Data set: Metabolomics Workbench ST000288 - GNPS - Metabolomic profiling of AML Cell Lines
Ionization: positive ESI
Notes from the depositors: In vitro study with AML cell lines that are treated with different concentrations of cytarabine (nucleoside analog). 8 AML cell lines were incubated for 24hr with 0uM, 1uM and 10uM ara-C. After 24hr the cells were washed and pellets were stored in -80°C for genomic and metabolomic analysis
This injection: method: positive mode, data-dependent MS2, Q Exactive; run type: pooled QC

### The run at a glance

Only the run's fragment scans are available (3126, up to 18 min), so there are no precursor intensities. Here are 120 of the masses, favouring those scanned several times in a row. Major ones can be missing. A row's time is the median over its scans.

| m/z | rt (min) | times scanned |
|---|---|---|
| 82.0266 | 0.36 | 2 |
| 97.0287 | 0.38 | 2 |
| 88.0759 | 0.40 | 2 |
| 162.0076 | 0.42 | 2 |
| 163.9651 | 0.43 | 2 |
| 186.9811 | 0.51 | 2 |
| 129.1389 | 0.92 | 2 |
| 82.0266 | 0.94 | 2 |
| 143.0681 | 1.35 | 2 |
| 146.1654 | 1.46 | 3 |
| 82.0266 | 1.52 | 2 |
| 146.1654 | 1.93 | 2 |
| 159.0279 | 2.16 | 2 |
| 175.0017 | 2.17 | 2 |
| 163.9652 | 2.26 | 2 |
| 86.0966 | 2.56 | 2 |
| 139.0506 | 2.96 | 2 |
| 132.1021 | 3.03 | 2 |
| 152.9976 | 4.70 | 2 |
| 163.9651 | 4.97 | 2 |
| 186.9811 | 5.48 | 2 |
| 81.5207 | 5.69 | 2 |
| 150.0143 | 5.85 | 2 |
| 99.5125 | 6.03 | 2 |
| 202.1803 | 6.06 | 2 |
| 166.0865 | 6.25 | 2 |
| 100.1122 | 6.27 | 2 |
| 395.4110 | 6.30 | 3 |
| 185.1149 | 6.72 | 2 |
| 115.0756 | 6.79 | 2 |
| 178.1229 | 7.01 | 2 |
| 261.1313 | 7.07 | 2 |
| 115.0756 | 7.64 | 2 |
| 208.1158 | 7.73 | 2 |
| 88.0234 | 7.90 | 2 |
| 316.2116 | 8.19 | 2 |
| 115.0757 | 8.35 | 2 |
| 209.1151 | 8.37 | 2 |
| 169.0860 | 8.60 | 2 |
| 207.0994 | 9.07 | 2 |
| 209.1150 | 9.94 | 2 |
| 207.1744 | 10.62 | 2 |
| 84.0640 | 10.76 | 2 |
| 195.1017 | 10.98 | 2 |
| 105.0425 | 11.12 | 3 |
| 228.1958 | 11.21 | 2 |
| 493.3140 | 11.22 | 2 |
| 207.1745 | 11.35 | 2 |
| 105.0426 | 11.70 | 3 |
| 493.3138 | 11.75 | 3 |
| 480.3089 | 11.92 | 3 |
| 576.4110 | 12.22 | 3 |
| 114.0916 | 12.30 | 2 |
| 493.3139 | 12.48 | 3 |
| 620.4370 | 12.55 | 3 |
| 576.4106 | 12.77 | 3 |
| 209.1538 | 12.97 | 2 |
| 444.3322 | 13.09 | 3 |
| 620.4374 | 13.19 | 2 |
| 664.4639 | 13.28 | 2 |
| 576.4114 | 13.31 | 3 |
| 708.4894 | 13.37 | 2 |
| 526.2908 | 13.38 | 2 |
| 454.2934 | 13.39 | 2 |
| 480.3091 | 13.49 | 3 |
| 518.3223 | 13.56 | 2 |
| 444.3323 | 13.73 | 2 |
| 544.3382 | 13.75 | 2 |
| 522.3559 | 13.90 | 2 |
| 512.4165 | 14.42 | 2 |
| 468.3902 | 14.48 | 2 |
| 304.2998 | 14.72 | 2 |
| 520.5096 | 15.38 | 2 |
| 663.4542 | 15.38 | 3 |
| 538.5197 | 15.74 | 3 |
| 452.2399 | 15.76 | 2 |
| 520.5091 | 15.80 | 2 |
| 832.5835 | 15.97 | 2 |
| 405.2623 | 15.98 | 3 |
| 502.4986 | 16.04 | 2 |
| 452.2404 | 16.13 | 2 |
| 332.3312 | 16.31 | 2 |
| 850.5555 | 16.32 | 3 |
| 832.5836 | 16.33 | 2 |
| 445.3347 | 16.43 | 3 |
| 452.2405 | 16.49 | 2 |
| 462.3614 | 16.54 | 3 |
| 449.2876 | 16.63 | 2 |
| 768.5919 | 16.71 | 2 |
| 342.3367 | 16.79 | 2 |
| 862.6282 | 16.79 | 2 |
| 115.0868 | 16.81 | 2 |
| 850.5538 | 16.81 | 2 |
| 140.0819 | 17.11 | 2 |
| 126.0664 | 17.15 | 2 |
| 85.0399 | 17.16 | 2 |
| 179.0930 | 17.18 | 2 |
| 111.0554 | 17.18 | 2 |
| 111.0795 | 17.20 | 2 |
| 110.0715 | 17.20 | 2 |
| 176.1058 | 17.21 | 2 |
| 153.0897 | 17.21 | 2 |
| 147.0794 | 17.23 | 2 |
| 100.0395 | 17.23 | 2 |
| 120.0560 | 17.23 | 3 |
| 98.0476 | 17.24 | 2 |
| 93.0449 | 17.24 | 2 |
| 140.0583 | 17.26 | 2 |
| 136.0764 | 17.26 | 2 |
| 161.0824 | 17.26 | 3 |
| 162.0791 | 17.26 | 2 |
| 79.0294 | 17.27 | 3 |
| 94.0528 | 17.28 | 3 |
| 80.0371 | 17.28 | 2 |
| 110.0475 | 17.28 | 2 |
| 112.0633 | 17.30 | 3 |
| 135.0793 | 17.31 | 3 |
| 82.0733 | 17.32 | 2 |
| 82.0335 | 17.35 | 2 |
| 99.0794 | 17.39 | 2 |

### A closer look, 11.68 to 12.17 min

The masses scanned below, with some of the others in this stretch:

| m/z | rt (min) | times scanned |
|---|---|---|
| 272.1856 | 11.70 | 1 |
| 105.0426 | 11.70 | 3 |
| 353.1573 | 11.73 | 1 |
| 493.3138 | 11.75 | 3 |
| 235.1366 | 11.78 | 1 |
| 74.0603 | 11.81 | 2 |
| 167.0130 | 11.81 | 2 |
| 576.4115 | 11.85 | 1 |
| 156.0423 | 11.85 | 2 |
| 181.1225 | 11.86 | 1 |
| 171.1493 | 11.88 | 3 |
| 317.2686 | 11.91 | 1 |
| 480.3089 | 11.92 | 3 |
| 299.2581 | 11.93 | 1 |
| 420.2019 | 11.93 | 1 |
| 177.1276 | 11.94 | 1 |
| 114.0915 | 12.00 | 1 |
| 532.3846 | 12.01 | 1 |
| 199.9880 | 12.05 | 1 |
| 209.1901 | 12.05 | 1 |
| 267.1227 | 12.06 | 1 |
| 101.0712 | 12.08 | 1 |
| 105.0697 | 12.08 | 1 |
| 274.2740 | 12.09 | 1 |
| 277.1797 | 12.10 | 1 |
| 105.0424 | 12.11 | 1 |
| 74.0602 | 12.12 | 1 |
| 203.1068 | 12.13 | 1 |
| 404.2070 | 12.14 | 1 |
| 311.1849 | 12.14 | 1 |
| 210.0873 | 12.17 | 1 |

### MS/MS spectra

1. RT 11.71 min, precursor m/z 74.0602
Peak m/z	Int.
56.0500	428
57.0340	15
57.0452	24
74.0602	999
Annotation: Likely formula C3H7NO ([M+H]+, ion C3H8NO+). A better scan would help confirm this.
Peaks: 56.0500 = C3H6N+; 74.0602 = precursor
Ranked candidates for C3H7NO [M+H]+: Aminoacetone, CC(=O)CN 0.37; Acetone oxime, CC(C)=NO 0.06; N-Methylacetamide, CNC(C)=O 0.03; 3-Aminopropanal, NCCC=O 0.03; something else 0.51

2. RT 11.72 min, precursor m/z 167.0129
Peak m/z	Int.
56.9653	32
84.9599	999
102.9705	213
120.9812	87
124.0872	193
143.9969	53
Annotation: Likely calcium adduct ion: CaC5H7N2O2+.

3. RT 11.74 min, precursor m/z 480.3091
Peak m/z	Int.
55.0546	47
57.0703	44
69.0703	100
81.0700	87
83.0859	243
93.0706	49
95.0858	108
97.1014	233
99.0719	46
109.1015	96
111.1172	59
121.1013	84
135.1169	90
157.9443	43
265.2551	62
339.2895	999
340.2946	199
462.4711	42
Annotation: Lipid: LPE 18:1 (C23H46NO7P, [M+H]+). Double-bond position and branching are not determined.
Peaks: 55.0546 = C4H7+; 57.0703 = C4H9+; 69.0703 = C5H9+; 81.0700 = C6H9+; 83.0859 = C6H11+; 93.0706 = C7H9+; 95.0858 = C7H11+; 97.1014 = C7H13+; 109.1015 = C8H13+; 111.1172 = C8H15+; 121.1013 = C9H13+; 135.1169 = C10H15+; 339.2895 = C21H39O3+

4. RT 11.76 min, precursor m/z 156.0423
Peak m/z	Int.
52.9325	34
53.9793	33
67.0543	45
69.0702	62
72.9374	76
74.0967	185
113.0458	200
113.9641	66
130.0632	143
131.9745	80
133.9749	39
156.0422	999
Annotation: Not annotated.

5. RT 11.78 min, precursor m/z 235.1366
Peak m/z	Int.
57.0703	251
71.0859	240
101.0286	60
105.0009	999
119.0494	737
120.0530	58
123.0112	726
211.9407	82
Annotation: Likely formula C11H22O3S ([M+H]+, ion C11H23O3S+).
Peaks: 57.0703 = C4H9+; 71.0859 = C5H11+; 105.0009 = C3H5O2S+; 123.0112 = C3H7O3S+

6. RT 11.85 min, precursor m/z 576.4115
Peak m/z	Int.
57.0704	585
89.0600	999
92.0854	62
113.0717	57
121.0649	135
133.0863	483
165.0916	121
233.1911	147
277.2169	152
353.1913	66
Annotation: Likely formula C30H54O9 ([M+NH4]+, ion C30H58NO9+). Class: Benzene and substituted derivatives.
Peaks: 57.0704 = C4H9+; 89.0600 = C4H9O2+; 121.0649 = C8H9O+; 133.0863 = C6H13O3+; 165.0916 = C10H13O2+; 233.1911 = C16H25O+; 277.2169 = C18H29O2+
Ranked candidates for C30H54O9 [M+NH4]+: Anapoe-X-114, CC(C)(C)CC(C)(C)c1ccc(OCCOCCOCCOCCOCCOCCOCCOCCO)cc1 0.58; something else 0.42

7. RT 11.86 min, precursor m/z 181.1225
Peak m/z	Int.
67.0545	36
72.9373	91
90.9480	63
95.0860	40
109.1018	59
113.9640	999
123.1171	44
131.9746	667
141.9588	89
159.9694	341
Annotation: Ion formula probably C11H17O2+. The call may need more than this one scan. Some main peaks are unassigned, so the spectrum may be mixed.

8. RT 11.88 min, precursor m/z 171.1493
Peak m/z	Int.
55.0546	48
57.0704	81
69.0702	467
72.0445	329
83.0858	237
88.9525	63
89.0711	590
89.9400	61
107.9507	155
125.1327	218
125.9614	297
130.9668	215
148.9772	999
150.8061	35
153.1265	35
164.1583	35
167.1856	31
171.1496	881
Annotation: Ion formula probably C9H19N2O+.

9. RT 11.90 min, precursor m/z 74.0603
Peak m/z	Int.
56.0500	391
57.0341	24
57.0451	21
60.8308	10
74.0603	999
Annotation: Ion formula probably C3H8NO+. A better scan would help confirm this.
Peaks: 56.0500 = C3H6N+; 57.0341 = C3H5O+; 74.0603 = precursor
Ranked candidates for C3H7NO [M+H]+: 2-aminoprop-2-en-1-ol, C=C(N)CO 0.12; N-Methylacetamide, CNC(C)=O 0.09; Propanamide, CCC(N)=O 0.07; 3-aminoprop-2-en-1-ol, NC=CCO 0.06; Aminoacetone, CC(=O)CN 0.06; something else 0.60

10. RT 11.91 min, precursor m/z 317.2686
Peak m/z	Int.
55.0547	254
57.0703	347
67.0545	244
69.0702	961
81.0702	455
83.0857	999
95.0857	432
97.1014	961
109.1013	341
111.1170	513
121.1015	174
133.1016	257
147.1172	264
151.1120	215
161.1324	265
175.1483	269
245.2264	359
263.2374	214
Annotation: Likely formula C18H36O4 ([M+H]+, ion C18H37O4+). Class: Fatty Acyls.
Peaks: 55.0547 = C4H7+; 57.0703 = C4H9+; 67.0545 = C5H7+; 69.0702 = C5H9+; 81.0702 = C6H9+; 83.0857 = C6H11+; 95.0857 = C7H11+; 97.1014 = C7H13+; 109.1013 = C8H13+; 111.1170 = C8H15+; 121.1015 = C9H13+; 133.1016 = C10H13+; 147.1172 = C11H15+; 151.1120 = C10H15O+; 161.1324 = C12H17+; 245.2264 = C18H29+; 263.2374 = C18H31O+

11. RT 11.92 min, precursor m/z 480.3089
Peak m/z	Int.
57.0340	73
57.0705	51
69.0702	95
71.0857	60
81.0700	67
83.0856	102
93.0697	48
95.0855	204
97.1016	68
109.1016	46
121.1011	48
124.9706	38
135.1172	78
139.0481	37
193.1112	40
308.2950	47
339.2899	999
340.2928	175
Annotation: [M+H]+ of LPE 18:1, C23H46NO7P (rule-based lipid annotation).
Peaks: 57.0340 = C3H5O+; 57.0705 = C4H9+; 69.0702 = C5H9+; 71.0857 = C5H11+; 81.0700 = C6H9+; 83.0856 = C6H11+; 93.0697 = C7H9+; 95.0855 = C7H11+; 97.1016 = C7H13+; 109.1016 = C8H13+; 121.1011 = C9H13+; 135.1172 = C10H15+; 308.2950 = C20H38NO+; 339.2899 = C21H39O3+

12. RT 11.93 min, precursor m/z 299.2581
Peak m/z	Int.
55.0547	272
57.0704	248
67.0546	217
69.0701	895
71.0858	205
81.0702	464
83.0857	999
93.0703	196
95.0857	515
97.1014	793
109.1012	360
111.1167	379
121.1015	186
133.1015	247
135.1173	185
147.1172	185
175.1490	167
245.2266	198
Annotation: Appears at about the same time as scan 10, and the two masses fit one molecule, C18H36O4, as [M+H]+ there and [M+H-H2O]+ here. The ion is then C18H35O3+.
Peaks: 55.0547 = C4H7+; 57.0704 = C4H9+; 67.0546 = C5H7+; 69.0701 = C5H9+; 71.0858 = C5H11+; 81.0702 = C6H9+; 83.0857 = C6H11+; 93.0703 = C7H9+; 95.0857 = C7H11+; 97.1014 = C7H13+; 109.1012 = C8H13+; 111.1167 = C8H15+; 121.1015 = C9H13+; 133.1015 = C10H13+; 135.1173 = C10H15+; 147.1172 = C11H15+; 245.2266 = C18H29+

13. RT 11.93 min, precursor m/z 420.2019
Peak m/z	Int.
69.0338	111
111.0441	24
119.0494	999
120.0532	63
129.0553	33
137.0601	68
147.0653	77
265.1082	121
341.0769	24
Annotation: Likely formula C22H26O7 ([M+NH4]+, ion C22H30NO7+). Class: Benzene and substituted derivatives.
Peaks: 69.0338 = C4H5O+; 119.0494 = C8H7O+; 137.0601 = C8H9O2+; 147.0653 = C6H11O4+; 265.1082 = C14H17O5+

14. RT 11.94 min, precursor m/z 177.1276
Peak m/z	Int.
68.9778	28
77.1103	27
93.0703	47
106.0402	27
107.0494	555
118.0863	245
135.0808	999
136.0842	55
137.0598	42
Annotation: The ion is C12H17O+.
Peaks: 93.0703 = C7H9+; 107.0494 = C7H7O+; 135.0808 = C9H11O+
Ranked candidates for C12H16O [M+H]+: 1-but-3-enyl-4-ethoxybenzene, C=CCCc1ccc(OCC)cc1 0.09; 6-propan-2-yl-3,4-dihydro-2H-chromene, CC(C)c1ccc2c(c1)CCCO2 0.03; something else 0.88

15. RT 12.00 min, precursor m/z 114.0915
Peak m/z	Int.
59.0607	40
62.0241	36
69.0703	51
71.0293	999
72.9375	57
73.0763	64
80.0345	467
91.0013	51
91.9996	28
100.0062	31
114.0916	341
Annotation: Ion formula probably C6H12NO+. Some main peaks are unassigned, so the spectrum may be mixed.

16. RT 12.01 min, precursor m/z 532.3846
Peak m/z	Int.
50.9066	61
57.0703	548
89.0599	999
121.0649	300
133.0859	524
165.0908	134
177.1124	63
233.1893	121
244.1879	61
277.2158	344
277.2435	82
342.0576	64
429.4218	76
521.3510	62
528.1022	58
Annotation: [M+NH4]+ of C28H50O8, probably CC(C)(C)CC(C)(C)c1ccc(OCCOCCOCCOCCOCCOCCOCCO)cc1. Class: Benzene and substituted derivatives.
Peaks: 57.0703 = C4H9+; 121.0649 = C8H9O+; 165.0908 = C10H13O2+; 277.2158 = C18H29O2+
Ranked candidates for C28H50O8 [M+NH4]+: CC(C)(C)CC(C)(C)c1ccc(OCCOCCOCCOCCOCCOCCOCCO)cc1 0.77; something else 0.23

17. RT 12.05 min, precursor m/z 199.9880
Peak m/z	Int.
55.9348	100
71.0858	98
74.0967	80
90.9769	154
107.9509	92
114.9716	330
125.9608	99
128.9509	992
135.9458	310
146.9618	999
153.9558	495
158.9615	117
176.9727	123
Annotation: Likely inorganic or metal-containing ion.

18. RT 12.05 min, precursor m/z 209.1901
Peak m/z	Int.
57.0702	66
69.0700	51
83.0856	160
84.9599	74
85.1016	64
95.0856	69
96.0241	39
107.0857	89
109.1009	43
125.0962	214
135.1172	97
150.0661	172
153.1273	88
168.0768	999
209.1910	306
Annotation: Ion formula probably C14H25O+. The call may need more than this one scan. Some main peaks are unassigned, so the spectrum may be mixed.

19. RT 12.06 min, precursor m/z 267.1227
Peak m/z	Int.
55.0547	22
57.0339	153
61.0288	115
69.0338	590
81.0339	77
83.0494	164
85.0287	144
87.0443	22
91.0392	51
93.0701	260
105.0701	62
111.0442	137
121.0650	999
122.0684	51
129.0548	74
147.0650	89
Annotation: The ion is C14H19O5+.
Peaks: 57.0339 = C3H5O+; 61.0288 = C2H5O2+; 69.0338 = C4H5O+; 81.0339 = C5H5O+; 83.0494 = C5H7O+; 85.0287 = C4H5O2+; 91.0392 = C3H7O3+; 93.0701 = C7H9+; 105.0701 = C8H9+; 111.0442 = C6H7O2+; 121.0650 = C8H9O+; 129.0548 = C6H9O3+; 147.0650 = C6H11O4+
Ranked candidates for C14H20O6 [M+H-H2O]+: Cc1ccc(C2OC(CO)C(O)C(C(O)CO)O2)cc1 0.06; Cc1ccc(C2OCC(O)C(C(O)C(O)CO)O2)cc1 0.06; something else 0.88

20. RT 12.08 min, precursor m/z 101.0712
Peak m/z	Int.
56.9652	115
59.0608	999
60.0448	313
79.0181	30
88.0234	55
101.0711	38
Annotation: Ion formula probably C4H9N2O+.
Peaks: 59.0608 = C2H7N2+; 60.0448 = C2H6NO+; 101.0711 = precursor

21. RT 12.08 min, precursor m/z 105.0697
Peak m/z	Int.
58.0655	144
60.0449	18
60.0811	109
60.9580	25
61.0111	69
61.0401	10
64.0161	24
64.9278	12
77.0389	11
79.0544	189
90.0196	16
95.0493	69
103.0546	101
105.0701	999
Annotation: Ion formula probably C8H9+. May be an in-source fragment.

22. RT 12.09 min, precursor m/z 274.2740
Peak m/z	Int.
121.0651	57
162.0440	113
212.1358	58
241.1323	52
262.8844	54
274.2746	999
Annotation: Ion formula probably C16H36NO2+.

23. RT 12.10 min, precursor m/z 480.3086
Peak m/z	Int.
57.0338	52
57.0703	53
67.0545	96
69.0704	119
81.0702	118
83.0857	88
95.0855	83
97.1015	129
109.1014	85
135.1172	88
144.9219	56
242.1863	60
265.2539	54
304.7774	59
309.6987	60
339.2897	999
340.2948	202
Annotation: lysophosphatidylethanolamine; LPE 18:1; C23H46NO7P; [M+H]+. Double-bond position and branching are not determined.
Peaks: 57.0338 = C3H5O+; 57.0703 = C4H9+; 67.0545 = C5H7+; 69.0704 = C5H9+; 81.0702 = C6H9+; 83.0857 = C6H11+; 95.0855 = C7H11+; 97.1015 = C7H13+; 109.1014 = C8H13+; 135.1172 = C10H15+; 265.2539 = C18H33O+; 339.2897 = C21H39O3+

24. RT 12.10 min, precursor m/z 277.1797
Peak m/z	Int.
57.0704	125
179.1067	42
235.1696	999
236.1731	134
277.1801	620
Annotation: Likely formula C17H24O3 ([M+H]+, ion C17H25O3+).
Peaks: 57.0704 = C4H9+; 179.1067 = C11H15O2+; 235.1696 = C15H23O2+; 277.1801 = precursor
Ranked candidates for C17H24O3 [M+H]+: (2,6-ditert-butyl-4-formylphenyl) acetate, CC(=O)Oc1c(C(C)(C)C)cc(C=O)cc1C(C)(C)C 0.28; (3,6-ditert-butyl-2-formylphenyl) acetate, CC(=O)Oc1c(C(C)(C)C)ccc(C(C)(C)C)c1C=O 0.05; (2,4-ditert-butyl-6-formylphenyl) acetate, CC(=O)Oc1c(C=O)cc(C(C)(C)C)cc1C(C)(C)C 0.04; something else 0.63

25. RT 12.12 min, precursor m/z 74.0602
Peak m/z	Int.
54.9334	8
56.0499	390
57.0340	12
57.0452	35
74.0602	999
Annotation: Likely formula C3H7NO ([M+H]+, ion C3H8NO+). A better scan would help confirm this.
Peaks: 56.0499 = C3H6N+; 74.0602 = precursor
Ranked candidates for C3H7NO [M+H]+: Aminoacetone, CC(=O)CN 0.37; Acetone oxime, CC(C)=NO 0.06; N-Methylacetamide, CNC(C)=O 0.03; 3-Aminopropanal, NCCC=O 0.03; something else 0.51

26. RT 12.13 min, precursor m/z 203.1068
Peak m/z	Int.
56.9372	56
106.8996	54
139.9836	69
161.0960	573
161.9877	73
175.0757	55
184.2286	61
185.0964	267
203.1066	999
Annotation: The ion is C13H15O2+. A better scan would help confirm this.
Peaks: 161.0960 = C11H13O+; 175.0757 = C11H11O2+; 185.0964 = C13H13O+; 203.1066 = precursor

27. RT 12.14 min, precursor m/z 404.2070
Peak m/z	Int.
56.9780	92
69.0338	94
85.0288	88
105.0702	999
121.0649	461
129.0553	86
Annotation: Likely formula C22H26O6 ([M+NH4]+, ion C22H30NO6+).
Peaks: 69.0338 = C4H5O+; 85.0288 = C4H5O2+; 105.0702 = C8H9+; 121.0649 = C8H9O+; 129.0553 = C6H9O3+
Ranked candidates for C22H26O6 [M+NH4]+: Cc1ccc(C2OC3COC(c4ccc(C)cc4)OC3C(C(O)CO)O2)cc1 0.47; Cc1ccc(C2OCC(C(O)C(O)C3COC(c4ccc(C)cc4)O3)O2)cc1 0.09; Cc1ccccc1C1OC2COC(c3ccccc3C)OC2C(C(O)CO)O1 0.04; Cc1ccc(C2OCC(C3OC(c4ccc(C)cc4)OC3C(O)CO)O2)cc1 0.03; something else 0.37

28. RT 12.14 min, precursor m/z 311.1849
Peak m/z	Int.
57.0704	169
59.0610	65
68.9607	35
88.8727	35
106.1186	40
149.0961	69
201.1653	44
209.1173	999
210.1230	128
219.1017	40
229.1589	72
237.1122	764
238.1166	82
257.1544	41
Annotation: Likely formula C17H26O5 ([M+H]+, ion C17H27O5+).
Peaks: 57.0704 = C4H9+; 149.0961 = C10H13O+; 209.1173 = C12H17O3+; 229.1589 = C16H21O+; 237.1122 = C13H17O4+; 257.1544 = C17H21O2+

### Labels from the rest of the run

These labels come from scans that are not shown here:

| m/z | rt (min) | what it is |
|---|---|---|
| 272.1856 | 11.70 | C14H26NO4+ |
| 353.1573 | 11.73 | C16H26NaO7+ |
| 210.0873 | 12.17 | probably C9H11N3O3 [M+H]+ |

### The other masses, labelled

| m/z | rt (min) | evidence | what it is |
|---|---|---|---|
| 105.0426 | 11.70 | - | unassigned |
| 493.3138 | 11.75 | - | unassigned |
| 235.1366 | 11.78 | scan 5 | probably C11H22O3S [M+H]+ |
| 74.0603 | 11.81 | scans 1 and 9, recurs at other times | probably C3H7NO [M+H]+ (perhaps background, or a peak's tail) |
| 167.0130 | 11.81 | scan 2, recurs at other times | probably a calcium adduct ion (perhaps background, or a peak's tail) |
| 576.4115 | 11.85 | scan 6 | probably C30H54O9 [M+NH4]+ |
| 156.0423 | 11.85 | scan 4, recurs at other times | unassigned (perhaps background, or a peak's tail) |
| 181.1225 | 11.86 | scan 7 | tentatively C11H17O2+ (the spectrum may be mixed) |
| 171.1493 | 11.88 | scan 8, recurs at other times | tentatively C9H19N2O+ (perhaps background, or a peak's tail) |
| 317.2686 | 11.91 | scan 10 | probably C18H36O4 [M+H]+ |
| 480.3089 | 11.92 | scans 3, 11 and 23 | LPE 18:1, C23H46NO7P [M+H]+ |
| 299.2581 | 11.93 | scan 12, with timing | probably [M+H-H2O]+ of the molecule that gives 317.2686 (C18H36O4) |
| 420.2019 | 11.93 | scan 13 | probably C22H26O7 [M+NH4]+ |
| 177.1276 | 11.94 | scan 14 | C12H17O+ |
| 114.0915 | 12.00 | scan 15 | tentatively C6H12NO+ (the spectrum may be mixed) |
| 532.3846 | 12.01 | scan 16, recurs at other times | likely CC(C)(C)CC(C)(C)c1ccc(OCCOCCOCCOCCOCCOCCOCCO)cc1, C28H50O8 [M+NH4]+, usually a lab contaminant (perhaps background, or a peak's tail) |
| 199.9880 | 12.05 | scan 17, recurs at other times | probably an inorganic or metal-containing ion (perhaps background, or a peak's tail) |
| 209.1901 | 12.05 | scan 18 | tentatively C14H25O+ (the spectrum may be mixed) |
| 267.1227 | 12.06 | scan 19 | C14H19O5+ |
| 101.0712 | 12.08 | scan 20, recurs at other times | tentatively C4H9N2O+ (perhaps background, or a peak's tail) |
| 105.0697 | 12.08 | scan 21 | tentatively C8H9+ |
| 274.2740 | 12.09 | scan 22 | tentatively C16H36NO2+ |
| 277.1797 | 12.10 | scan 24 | probably C17H24O3 [M+H]+ |
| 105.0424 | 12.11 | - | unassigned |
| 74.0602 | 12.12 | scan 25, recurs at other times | probably C3H7NO [M+H]+ (perhaps background, or a peak's tail) |
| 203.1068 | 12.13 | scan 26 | probably C13H15O2+ |
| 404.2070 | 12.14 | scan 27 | probably C22H26O6 [M+NH4]+ |
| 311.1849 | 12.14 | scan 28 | probably C17H26O5 [M+H]+ |

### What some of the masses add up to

- At 11.91 min, 2 masses probably come from one molecule, C18H36O4: 317.2686 [M+H]+ and 299.2581 [M+H-H2O]+.